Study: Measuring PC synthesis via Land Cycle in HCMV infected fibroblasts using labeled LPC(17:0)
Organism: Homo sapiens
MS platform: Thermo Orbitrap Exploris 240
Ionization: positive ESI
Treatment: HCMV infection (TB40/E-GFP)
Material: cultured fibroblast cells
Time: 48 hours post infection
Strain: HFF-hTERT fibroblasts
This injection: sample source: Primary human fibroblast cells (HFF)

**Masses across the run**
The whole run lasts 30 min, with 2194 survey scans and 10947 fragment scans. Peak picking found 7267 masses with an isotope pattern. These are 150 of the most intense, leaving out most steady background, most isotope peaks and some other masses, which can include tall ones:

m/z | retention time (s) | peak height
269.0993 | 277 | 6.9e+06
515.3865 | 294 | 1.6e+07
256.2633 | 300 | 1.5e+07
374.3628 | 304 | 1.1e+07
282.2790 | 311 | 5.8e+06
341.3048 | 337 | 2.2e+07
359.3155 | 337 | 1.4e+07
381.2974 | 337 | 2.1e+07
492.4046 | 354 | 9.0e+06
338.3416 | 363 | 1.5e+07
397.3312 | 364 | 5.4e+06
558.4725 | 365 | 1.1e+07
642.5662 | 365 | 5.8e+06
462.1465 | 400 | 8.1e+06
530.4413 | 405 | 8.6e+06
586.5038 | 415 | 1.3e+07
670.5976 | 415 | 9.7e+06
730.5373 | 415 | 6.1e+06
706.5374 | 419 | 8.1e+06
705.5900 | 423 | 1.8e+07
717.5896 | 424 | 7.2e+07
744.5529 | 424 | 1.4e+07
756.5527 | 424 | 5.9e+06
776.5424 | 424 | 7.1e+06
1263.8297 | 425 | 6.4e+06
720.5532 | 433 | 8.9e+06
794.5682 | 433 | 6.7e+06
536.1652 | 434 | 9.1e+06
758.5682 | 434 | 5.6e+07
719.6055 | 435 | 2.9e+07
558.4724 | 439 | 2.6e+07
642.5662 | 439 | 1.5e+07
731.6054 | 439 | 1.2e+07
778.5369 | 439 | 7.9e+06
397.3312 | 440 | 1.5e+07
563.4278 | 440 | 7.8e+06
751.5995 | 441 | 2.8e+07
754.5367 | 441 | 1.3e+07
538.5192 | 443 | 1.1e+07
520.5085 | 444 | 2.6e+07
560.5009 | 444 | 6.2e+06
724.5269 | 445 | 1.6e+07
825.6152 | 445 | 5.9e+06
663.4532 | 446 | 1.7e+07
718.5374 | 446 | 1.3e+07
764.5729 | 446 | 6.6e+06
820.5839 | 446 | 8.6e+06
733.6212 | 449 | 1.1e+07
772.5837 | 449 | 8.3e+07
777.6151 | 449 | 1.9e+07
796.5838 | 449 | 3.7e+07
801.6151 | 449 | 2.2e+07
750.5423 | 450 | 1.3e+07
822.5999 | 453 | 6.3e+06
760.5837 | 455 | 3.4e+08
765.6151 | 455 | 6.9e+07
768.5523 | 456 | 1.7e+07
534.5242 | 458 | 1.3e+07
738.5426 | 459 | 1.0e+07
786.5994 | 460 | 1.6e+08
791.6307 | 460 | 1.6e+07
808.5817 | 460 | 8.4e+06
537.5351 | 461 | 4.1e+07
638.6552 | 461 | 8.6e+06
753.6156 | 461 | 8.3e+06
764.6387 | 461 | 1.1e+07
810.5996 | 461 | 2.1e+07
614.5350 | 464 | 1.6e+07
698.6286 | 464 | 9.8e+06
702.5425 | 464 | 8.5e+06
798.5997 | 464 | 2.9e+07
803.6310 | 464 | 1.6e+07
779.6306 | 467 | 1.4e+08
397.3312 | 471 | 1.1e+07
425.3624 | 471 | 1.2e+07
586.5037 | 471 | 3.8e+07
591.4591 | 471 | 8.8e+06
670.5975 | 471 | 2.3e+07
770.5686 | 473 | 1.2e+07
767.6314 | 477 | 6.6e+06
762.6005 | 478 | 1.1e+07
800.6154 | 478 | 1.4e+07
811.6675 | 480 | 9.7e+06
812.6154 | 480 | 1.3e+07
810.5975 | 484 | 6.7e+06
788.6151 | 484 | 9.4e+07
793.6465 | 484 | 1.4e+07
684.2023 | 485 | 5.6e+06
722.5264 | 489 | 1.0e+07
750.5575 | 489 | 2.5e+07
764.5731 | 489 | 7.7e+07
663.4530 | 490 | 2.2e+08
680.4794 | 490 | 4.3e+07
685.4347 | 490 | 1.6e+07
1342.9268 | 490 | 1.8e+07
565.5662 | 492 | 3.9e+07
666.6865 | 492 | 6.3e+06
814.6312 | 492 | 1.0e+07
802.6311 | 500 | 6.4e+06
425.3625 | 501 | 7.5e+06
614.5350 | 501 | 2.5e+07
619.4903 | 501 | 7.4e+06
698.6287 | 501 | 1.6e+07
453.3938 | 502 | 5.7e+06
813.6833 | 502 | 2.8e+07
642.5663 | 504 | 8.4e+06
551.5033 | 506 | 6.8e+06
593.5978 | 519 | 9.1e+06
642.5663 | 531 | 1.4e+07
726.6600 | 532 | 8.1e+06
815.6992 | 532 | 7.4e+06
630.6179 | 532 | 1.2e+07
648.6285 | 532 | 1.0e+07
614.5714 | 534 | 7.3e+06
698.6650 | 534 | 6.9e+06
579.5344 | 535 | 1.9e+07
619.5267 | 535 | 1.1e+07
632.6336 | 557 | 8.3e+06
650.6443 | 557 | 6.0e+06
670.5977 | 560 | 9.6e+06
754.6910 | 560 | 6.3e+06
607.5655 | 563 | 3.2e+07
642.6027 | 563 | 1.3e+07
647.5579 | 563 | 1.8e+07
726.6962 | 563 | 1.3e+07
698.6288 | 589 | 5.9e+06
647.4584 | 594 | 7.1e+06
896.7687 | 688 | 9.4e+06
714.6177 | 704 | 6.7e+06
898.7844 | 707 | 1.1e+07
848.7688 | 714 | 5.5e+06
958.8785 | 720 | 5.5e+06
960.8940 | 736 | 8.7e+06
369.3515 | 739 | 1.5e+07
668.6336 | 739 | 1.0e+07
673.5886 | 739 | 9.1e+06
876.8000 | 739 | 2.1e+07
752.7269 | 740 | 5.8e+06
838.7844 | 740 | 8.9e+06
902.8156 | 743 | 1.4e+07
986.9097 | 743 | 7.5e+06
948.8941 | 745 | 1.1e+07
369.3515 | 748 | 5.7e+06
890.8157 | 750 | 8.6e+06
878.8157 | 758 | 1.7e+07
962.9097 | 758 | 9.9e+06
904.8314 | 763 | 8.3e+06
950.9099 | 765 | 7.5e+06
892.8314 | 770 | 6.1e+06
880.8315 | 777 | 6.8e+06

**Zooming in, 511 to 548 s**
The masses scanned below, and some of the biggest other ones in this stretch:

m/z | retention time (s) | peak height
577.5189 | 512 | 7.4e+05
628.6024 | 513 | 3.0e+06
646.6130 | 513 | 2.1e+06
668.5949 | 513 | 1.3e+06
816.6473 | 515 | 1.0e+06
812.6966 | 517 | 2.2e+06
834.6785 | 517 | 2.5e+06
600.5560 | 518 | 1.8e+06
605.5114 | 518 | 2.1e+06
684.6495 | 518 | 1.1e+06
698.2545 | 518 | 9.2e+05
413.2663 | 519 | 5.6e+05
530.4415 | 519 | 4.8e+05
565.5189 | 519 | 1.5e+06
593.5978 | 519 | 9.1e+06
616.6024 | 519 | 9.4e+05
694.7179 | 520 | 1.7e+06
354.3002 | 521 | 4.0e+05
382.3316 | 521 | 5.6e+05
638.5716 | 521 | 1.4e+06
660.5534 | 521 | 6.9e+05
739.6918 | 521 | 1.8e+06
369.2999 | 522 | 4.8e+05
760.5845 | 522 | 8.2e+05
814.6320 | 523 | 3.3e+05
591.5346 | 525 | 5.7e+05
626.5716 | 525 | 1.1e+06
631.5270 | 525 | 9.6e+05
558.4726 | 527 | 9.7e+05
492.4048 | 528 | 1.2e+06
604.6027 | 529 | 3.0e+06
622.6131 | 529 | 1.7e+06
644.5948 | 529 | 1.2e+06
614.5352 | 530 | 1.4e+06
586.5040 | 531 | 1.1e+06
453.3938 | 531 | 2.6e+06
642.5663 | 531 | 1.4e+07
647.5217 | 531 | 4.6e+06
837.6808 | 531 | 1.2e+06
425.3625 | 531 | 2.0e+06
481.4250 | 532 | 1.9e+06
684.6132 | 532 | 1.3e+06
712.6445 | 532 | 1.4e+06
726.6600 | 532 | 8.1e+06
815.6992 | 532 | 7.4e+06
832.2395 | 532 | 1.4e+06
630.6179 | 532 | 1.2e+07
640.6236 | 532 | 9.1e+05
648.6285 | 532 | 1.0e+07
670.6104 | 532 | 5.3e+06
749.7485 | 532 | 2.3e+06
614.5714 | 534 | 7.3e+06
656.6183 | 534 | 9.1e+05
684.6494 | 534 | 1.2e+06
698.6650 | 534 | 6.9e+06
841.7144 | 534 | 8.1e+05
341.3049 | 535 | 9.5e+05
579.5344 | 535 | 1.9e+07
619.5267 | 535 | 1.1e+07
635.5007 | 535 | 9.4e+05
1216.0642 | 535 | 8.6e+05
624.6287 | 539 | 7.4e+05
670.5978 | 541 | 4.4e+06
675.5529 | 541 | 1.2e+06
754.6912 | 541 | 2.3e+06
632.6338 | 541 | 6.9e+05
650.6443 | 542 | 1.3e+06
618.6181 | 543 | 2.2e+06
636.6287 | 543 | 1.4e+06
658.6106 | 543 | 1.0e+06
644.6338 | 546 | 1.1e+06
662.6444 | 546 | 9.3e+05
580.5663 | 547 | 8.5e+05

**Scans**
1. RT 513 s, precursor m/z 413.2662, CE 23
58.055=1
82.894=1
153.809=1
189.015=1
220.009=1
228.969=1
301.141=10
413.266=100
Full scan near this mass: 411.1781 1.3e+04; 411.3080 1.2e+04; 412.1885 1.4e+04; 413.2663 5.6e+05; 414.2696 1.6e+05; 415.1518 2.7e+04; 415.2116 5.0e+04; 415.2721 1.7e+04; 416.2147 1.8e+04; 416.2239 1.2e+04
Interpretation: Fragment formulas: 301.141 C16H22NaO4+, 189.015 C8H6NaO4+. [M+Na]+ of C24H38O4; a weak lead is Dioctyl Phthalate, CCCCCCCCOC(=O)c1ccccc1C(=O)OCCCCCCCC or something close to it. Likely class: Benzene and substituted derivatives.

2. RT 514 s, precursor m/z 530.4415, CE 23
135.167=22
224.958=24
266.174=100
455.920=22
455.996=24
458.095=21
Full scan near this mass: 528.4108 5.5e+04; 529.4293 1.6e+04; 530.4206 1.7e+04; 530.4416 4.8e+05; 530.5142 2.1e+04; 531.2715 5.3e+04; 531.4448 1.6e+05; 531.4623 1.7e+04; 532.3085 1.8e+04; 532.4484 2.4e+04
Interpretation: Tentative composition C30H60NO6+. This scan alone may not settle the call. Much of the strong signal is not assigned to this ion.

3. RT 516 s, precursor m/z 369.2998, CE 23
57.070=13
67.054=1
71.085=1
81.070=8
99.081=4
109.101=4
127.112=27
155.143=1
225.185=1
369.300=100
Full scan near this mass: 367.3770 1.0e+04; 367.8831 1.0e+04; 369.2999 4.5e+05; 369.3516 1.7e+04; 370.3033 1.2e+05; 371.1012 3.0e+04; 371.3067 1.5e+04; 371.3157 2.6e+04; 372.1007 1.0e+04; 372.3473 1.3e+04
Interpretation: Assigned ions: 127.112 C8H15O+, 57.070 C4H9+. Composition C22H41O4+; not identified further. Likely class: Fatty Acyls.

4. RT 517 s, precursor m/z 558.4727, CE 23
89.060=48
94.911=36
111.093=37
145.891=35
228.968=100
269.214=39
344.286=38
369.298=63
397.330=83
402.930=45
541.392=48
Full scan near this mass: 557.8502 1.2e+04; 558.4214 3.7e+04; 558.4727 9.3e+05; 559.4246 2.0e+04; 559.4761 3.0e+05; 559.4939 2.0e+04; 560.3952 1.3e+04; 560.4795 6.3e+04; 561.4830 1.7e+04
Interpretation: Tentative composition C32H64NO6+. Much of the strong signal is not assigned to this ion.

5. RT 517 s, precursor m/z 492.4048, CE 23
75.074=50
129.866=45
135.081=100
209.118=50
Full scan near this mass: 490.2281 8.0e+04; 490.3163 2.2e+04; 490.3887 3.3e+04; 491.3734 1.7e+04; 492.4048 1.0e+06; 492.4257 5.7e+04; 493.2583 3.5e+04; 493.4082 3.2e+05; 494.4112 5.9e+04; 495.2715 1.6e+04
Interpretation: Assigned product ions: 209.118 C12H17O3+, 135.081 C9H11O+. Tentative composition C30H54NO4+.

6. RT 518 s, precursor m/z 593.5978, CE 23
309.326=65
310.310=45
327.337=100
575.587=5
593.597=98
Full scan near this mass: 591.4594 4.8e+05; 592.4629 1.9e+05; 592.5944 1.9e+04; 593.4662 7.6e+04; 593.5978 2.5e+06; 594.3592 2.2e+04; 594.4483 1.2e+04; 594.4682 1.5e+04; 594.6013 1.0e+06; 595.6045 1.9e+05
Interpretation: Assigned ions: 575.587 C38H75N2O+, 327.337 C20H43N2O+, 310.310 C20H40NO+, 309.326 C20H41N2+. Composition C38H77N2O2+; not identified further. Likely class: Fatty Acyls.

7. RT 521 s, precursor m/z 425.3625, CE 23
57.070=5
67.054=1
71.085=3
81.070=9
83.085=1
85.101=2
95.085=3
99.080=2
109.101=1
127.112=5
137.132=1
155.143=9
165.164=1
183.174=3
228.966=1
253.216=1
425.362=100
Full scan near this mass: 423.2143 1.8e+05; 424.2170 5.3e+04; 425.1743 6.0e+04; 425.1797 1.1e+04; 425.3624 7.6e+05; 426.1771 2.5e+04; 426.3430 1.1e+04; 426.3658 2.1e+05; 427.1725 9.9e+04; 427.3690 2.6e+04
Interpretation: Assigned product ions: 155.143 C10H19O+, 127.112 C8H15O+, 95.085 C7H11+, 81.070 C6H9+, 71.085 C5H11+, 57.070 C4H9+. Composition C26H49O4+; not identified further.

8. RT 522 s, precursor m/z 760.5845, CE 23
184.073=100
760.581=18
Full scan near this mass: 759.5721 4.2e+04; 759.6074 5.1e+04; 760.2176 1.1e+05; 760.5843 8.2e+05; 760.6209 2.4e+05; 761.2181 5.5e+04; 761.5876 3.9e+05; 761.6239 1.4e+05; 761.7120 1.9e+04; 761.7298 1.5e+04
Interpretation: Level 3: PC 34:1 | C42H82NO8P | [M+H]+.

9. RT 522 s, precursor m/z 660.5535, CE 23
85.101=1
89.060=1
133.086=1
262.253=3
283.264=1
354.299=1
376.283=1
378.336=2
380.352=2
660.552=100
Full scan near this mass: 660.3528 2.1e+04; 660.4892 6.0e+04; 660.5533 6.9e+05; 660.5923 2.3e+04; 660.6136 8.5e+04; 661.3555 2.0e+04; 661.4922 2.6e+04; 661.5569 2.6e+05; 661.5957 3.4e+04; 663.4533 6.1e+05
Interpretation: Composition C39H75NNaO5+; not identified further. This ion alone may not settle the call.

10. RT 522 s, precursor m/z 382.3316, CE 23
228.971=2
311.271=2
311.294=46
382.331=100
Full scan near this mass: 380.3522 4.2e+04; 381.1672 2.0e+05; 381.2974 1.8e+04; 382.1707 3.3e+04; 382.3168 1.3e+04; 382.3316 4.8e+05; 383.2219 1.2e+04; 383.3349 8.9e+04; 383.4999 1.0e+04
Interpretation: Composition C23H44NO3+; not identified further.
Candidates for C23H40O3 [M+NH4]+, with the chance of each: 24-Nor-5beta-cholane-3alpha,7alpha,12alpha-triol, CCC(C)C1CCC2C3C(O)CC4CC(O)CCC4(C)C3CC(O)C12C 0.15; 24-Nor-5beta-cholane-3alpha,7alpha,23-triol, CC(CCO)C1CCC2C3C(O)CC4CC(O)CCC4(C)C3CCC12C 0.03; other 0.82

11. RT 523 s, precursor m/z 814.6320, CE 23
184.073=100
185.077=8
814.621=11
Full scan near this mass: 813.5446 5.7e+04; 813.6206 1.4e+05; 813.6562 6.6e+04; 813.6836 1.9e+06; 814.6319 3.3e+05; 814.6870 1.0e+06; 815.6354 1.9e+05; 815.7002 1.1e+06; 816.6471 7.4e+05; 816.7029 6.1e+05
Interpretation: Ion C46H89NO8P+, likely [M+H]+ of C46H88NO8P; structure open. Likely class: Glycerophospholipids.

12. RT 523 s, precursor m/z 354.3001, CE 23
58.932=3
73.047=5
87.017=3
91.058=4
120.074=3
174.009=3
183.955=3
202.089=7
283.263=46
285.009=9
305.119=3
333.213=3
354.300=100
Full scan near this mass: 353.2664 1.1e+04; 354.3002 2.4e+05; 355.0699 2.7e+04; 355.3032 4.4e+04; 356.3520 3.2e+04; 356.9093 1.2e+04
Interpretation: Comes out with scan 9, which has this ion among its fragments, so it may be a piece formed before the scan. Going by this scan only: Composition C21H40NO3+; not identified further.

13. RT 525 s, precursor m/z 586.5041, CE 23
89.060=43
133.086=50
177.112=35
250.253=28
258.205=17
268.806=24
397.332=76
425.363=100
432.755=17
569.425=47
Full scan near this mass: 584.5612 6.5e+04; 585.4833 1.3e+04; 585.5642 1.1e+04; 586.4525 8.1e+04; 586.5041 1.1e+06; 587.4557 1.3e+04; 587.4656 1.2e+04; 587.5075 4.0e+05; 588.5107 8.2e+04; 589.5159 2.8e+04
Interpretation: Fragment formulas: 425.363 C26H49O4+, 397.332 C24H45O4+, 250.253 C17H32N+. Composition C34H68NO6+; not identified further. Likely class: Glycerolipids.

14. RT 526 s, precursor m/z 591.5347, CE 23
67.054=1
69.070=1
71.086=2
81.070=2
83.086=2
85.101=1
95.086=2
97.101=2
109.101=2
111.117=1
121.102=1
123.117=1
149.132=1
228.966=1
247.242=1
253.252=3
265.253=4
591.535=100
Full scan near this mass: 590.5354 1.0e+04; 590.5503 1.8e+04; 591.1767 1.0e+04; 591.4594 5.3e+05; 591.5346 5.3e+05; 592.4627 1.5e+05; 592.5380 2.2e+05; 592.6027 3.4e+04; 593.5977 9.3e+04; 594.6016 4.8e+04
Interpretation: Assigned ions: 265.253 C18H33O+, 253.252 C17H33O+, 109.101 C8H13+, 97.101 C7H13+, 95.086 C7H11+, 83.086 C6H11+. Ion C38H71O4+, likely [M+H-H2O]+ of C38H72O5; structure open. Likely class: Glycerolipids.

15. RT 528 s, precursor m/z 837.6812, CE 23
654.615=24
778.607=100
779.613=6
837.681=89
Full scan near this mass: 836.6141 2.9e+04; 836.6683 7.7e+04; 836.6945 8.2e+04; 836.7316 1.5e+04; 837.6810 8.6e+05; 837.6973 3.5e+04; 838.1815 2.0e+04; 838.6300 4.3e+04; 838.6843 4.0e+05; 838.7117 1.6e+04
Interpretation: Assigned ions: 778.607 C44H86NNaO6P+, 654.615 C42H81NNaO2+. Ion C47H95N2NaO6P+, likely [M+Na]+ of C47H95N2O6P; structure open. Likely class: Sphingolipids.

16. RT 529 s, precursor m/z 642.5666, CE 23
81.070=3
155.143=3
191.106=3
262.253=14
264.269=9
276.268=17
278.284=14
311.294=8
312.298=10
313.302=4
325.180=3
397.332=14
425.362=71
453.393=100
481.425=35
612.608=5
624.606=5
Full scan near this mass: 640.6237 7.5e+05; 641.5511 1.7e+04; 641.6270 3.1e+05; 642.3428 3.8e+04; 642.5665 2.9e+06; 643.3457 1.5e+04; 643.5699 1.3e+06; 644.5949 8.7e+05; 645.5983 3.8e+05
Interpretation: Assigned product ions: 481.425 C30H57O4+, 453.393 C28H53O4+, 425.362 C26H49O4+. Tentative composition C38H76NO6+.

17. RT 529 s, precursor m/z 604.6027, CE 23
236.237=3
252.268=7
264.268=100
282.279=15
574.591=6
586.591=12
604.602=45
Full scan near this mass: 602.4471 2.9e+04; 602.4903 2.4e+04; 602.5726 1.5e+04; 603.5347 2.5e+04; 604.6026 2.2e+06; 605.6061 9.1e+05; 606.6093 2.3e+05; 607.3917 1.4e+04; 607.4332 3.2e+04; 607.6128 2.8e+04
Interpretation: Assigned product ions: 586.591 C40H76NO+, 282.279 C18H36NO+, 264.268 C18H34N+, 252.268 C17H34N+. Composition C40H78NO2+; not identified further. Likely class: Sphingolipids.

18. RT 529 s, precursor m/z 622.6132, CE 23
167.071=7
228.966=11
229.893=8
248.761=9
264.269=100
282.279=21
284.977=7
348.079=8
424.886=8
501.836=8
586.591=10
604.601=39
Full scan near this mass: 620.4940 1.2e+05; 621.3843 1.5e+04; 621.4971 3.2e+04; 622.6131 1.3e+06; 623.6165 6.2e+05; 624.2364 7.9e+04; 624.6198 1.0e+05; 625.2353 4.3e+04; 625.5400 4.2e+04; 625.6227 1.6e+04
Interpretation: Peaks explained: 604.601 C40H78NO2+, 586.591 C40H76NO+, 282.279 C18H36NO+, 264.269 C18H34N+. The fragments point to ceramide: Cer 18:1;O2/22:0, C40H79NO3, [M+H]+.

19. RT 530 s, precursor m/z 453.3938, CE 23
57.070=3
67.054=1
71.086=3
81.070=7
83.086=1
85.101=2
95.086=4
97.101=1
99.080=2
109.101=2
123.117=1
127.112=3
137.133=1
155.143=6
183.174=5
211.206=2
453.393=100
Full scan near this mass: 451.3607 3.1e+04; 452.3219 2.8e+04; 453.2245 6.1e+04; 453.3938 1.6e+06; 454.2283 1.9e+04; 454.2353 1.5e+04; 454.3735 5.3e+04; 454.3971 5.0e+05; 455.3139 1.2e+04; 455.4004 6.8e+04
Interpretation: Appears at about the same time as scan 16, which has this ion among its fragments, so it may be a piece formed before the scan. From this scan alone: Assigned ions: 155.143 C10H19O+, 81.070 C6H9+. Composition C28H53O4+; not identified further.

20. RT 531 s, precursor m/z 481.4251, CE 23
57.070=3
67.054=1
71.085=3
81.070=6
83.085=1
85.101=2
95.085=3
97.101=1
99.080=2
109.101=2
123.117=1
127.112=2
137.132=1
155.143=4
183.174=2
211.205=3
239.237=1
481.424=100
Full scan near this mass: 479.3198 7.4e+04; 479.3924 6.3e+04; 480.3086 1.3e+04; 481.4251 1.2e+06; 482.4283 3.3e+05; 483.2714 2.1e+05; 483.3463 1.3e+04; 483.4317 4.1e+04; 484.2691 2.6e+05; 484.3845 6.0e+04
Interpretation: Elutes with scan 16, which has this ion among its fragments, so it may be a piece formed before the scan. Without that clue: Peaks explained: 211.205 C14H27O+, 155.143 C10H19O+, 95.085 C7H11+, 81.070 C6H9+. Composition C30H57O4+; not identified further. Likely class: Glycerolipids.

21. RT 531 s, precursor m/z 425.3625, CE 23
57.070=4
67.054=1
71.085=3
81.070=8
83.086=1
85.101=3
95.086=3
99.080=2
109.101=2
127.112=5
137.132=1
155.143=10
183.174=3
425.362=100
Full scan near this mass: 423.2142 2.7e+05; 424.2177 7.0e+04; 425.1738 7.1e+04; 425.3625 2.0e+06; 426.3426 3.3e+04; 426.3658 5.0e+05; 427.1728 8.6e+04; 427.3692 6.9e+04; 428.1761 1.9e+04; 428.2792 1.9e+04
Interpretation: Assigned ions: 155.143 C10H19O+, 127.112 C8H15O+, 81.070 C6H9+. Composition C26H49O4+; not identified further.

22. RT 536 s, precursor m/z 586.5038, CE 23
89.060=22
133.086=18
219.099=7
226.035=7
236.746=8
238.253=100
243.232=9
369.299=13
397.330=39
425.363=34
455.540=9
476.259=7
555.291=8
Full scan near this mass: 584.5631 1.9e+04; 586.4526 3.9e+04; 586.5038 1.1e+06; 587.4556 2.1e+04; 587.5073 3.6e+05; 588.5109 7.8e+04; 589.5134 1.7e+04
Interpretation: Assigned product ions: 425.363 C26H49O4+, 397.330 C24H45O4+, 243.232 C15H31O2+, 238.253 C16H32N+. Composition C34H68NO6+; not identified further. Likely class: Glycerolipids.

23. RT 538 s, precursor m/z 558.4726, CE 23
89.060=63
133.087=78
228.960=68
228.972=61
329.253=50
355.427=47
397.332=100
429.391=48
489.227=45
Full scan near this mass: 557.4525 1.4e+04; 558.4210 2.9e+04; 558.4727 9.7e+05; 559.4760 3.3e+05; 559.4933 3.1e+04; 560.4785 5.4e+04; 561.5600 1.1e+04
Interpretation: Tentative composition C32H64NO6+.

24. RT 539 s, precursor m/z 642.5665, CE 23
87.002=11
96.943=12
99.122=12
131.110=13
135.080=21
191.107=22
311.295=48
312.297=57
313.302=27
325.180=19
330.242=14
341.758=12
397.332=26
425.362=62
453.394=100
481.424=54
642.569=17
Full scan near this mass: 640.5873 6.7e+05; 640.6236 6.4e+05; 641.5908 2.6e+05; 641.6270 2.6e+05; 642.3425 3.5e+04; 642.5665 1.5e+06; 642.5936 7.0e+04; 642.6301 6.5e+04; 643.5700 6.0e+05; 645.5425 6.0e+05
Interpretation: Fragments: 453.394 C28H53O4+, 425.362 C26H49O4+. Tentative composition C38H76NO6+.

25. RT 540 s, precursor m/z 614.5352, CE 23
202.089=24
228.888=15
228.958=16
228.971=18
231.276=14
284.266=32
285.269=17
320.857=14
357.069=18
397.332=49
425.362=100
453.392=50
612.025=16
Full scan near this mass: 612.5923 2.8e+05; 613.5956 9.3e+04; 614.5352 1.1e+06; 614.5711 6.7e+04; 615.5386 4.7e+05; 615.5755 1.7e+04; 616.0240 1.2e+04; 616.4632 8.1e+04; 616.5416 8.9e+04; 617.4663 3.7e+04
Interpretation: Tentative composition C36H72NO6+.

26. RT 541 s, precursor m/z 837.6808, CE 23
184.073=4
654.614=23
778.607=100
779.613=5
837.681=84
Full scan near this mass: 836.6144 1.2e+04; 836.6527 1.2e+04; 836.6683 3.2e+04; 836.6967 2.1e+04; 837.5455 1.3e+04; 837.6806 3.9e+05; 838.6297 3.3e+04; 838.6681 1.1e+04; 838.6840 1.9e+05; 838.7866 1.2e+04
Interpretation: Peaks explained: 778.607 C44H86NNaO6P+, 654.614 C42H81NNaO2+. Ion C47H95N2NaO6P+, likely [M+Na]+ of C47H95N2O6P; structure open. Likely class: Sphingolipids.

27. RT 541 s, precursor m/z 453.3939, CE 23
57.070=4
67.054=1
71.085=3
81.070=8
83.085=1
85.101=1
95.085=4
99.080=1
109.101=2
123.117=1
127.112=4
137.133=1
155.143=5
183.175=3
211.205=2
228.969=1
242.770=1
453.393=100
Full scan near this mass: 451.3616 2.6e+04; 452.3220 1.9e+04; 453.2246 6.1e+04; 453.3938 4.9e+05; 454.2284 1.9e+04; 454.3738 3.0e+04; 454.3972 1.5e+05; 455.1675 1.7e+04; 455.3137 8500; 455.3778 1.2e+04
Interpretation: This mass peaks at the same time as that of scan 16, whose fragments include this mass, so it may be a piece broken off in the ion source. From this scan alone: Assigned product ions: 155.143 C10H19O+, 127.112 C8H15O+, 81.070 C6H9+. Composition C28H53O4+; not identified further. Possibly formed in the source.

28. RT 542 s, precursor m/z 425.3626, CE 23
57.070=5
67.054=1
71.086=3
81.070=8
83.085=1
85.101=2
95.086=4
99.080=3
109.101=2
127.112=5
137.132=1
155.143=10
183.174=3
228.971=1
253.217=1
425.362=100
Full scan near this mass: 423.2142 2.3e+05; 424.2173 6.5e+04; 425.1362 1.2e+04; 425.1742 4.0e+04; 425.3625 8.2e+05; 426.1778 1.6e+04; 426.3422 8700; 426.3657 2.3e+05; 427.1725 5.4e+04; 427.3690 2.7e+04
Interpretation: Fragment formulas: 155.143 C10H19O+, 127.112 C8H15O+, 81.070 C6H9+. Composition C26H49O4+; not identified further.

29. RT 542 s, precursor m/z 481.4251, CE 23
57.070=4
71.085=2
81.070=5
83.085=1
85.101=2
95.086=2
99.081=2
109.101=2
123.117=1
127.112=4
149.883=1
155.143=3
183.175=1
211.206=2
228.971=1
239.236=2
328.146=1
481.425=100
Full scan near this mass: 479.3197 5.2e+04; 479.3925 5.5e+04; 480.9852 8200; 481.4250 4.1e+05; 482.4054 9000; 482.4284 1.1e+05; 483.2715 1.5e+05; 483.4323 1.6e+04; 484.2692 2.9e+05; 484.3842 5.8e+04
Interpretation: This mass peaks at the same time as that of scan 16, whose fragments include this mass, so it may be a piece formed before the scan. Going by this scan only: Fragment formulas: 127.112 C8H15O+, 81.070 C6H9+. Composition C30H57O4+; not identified further. Likely class: Glycerolipids. Possibly formed in the source.

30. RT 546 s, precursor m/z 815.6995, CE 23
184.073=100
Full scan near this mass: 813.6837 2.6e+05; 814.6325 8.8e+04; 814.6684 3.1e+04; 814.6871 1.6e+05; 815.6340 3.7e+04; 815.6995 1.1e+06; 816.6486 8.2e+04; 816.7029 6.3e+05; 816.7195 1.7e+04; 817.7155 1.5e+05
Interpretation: This mass peaks at the same time as that of scan 15, and together they fit one molecule, C47H95N2O6P, as [M+Na]+ there and [M+H]+ here. The ion is then C47H96N2O6P+.

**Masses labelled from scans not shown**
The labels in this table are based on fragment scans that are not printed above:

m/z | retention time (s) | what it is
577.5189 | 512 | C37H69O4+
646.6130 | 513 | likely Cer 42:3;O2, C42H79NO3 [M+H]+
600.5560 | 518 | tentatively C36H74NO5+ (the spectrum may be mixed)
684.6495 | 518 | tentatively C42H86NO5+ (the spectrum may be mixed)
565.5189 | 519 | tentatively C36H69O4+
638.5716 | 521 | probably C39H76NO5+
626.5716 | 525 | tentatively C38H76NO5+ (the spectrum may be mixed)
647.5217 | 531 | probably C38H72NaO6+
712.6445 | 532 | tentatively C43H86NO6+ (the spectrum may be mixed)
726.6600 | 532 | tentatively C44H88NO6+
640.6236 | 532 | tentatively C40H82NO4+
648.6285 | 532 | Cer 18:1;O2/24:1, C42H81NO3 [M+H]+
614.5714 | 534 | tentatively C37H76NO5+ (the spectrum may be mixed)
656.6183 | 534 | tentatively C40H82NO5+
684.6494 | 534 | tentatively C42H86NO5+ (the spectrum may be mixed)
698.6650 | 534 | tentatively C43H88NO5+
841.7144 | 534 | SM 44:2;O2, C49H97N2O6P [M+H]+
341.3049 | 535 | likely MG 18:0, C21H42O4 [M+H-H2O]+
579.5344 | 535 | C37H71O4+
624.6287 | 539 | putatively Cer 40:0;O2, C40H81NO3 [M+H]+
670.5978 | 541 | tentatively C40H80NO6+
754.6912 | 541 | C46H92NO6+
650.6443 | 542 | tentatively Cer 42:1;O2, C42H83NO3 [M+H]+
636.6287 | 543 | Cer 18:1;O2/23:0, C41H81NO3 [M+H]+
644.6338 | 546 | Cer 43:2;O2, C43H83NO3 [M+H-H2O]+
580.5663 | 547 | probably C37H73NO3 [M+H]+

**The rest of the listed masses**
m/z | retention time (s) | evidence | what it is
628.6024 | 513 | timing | probably [M+H-H2O]+ of the molecule that gives 646.6130 (likely Cer 42:3;O2)
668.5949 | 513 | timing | probably [M+Na]+ of the molecule that gives 646.6130 (likely Cer 42:3;O2)
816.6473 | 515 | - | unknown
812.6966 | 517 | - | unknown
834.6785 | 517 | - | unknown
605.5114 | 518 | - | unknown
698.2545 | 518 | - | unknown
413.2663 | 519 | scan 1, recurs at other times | tentatively Dioctyl Phthalate or an isomer, C24H38O4 [M+Na]+, usually a lab contaminant (perhaps background, or a peak's tail)
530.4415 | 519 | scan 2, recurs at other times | tentatively C30H60NO6+ (the spectrum may be mixed) (perhaps background, or a peak's tail)
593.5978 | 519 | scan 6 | C38H77N2O2+
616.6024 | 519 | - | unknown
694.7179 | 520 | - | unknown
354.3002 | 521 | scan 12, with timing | C21H40NO3+, probably an in-source fragment of the molecule that gives 660.5534 (C39H75NNaO5+)
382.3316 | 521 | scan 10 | C23H44NO3+
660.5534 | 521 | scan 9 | probably C39H75NNaO5+
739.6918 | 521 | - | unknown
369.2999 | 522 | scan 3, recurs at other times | C22H41O4+ (perhaps background, or a peak's tail)
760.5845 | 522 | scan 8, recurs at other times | PC 34:1, C42H82NO8P [M+H]+ (perhaps background, or a peak's tail)
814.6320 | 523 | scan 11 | probably C46H88NO8P [M+H]+
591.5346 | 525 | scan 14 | probably C38H72O5 [M+H-H2O]+
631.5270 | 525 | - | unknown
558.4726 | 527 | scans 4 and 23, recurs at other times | tentatively C32H64NO6+ (the spectrum may be mixed) (perhaps background, or a peak's tail)
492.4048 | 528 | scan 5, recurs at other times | tentatively C30H54NO4+ (perhaps background, or a peak's tail)
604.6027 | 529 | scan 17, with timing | probably [M+H-H2O]+ of the molecule that gives 622.6131 (Cer 18:1;O2/22:0)
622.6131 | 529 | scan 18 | Cer 18:1;O2/22:0, C40H79NO3 [M+H]+
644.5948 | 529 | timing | probably [M+Na]+ of the molecule that gives 622.6131 (Cer 18:1;O2/22:0)
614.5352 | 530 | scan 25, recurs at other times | tentatively C36H72NO6+ (perhaps background, or a peak's tail)
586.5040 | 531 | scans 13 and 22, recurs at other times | C34H68NO6+ (perhaps background, or a peak's tail)
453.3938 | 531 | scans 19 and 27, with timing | C28H53O4+, probably an in-source fragment of the molecule that gives 642.5663 (tentatively C38H76NO6+)
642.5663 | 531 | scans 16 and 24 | tentatively C38H76NO6+
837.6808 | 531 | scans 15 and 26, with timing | probably [M+Na]+ of the molecule that gives 815.6992 (C47H95N2O6P)
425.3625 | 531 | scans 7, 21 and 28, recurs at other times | C26H49O4+ (perhaps background, or a peak's tail)
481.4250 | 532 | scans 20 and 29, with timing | C30H57O4+, probably an in-source fragment of the molecule that gives 642.5663 (tentatively C38H76NO6+)
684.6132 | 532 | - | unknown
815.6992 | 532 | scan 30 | probably C47H95N2O6P [M+H]+
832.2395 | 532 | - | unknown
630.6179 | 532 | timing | probably [M+H-H2O]+ of the molecule that gives 648.6285 (Cer 18:1;O2/24:1)
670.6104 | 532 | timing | probably [M+Na]+ of the molecule that gives 648.6285 (Cer 18:1;O2/24:1)
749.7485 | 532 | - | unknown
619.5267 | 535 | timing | probably [M+Na]+ of the molecule that gives 614.5714 (tentatively C37H72O5)
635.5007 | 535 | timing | probably [M+K]+ of the molecule that gives 614.5714 (tentatively C37H72O5)
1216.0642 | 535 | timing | probably [2M+Na]+ of the molecule that gives 614.5714 (tentatively C37H72O5)
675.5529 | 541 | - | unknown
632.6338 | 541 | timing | probably [M+H-H2O]+ of the molecule that gives 650.6443 (tentatively Cer 42:1;O2)
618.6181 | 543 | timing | probably [M+H-H2O]+ of the molecule that gives 636.6287 (Cer 18:1;O2/23:0)
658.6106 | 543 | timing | probably [M+Na]+ of the molecule that gives 636.6287 (Cer 18:1;O2/23:0)
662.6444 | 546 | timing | probably [M+H]+ of the molecule that gives 644.6338 (Cer 43:2;O2)

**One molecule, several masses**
- At 513 s, 3 masses probably come from one molecule, likely Cer 42:3;O2 (C42H79NO3): 646.6130 [M+H]+, 668.5949 [M+Na]+ and 628.6024 [M+H-H2O]+.
- At 529 s, 3 masses probably come from one molecule, Cer 18:1;O2/22:0 (C40H79NO3): 622.6131 [M+H]+, 644.5948 [M+Na]+ and 604.6027 [M+H-H2O]+.
- At 532 s, 2 masses probably come from one molecule, C47H95N2O6P: 815.6992 [M+H]+ and 837.6808 [M+Na]+.
- At 532 s, 3 masses probably come from one molecule, Cer 18:1;O2/24:1 (C42H81NO3): 648.6285 [M+H]+, 670.6104 [M+Na]+ and 630.6179 [M+H-H2O]+.
- At 534 s, 4 masses probably come from one molecule, C37H72O5: 614.5714 [M+NH4]+, 619.5267 [M+Na]+, 635.5007 [M+K]+ and 1216.0642 [2M+Na]+.
- At 542 s, 2 masses probably come from one molecule, tentatively Cer 42:1;O2 (C42H83NO3): 650.6443 [M+H]+ and 632.6338 [M+H-H2O]+.
- At 543 s, 3 masses probably come from one molecule, Cer 18:1;O2/23:0 (C41H81NO3): 636.6287 [M+H]+, 658.6106 [M+Na]+ and 618.6181 [M+H-H2O]+.
- At 546 s, 2 masses probably come from one molecule, Cer 43:2;O2 (C43H83NO3): 644.6338 [M+H-H2O]+ and 662.6444 [M+H]+.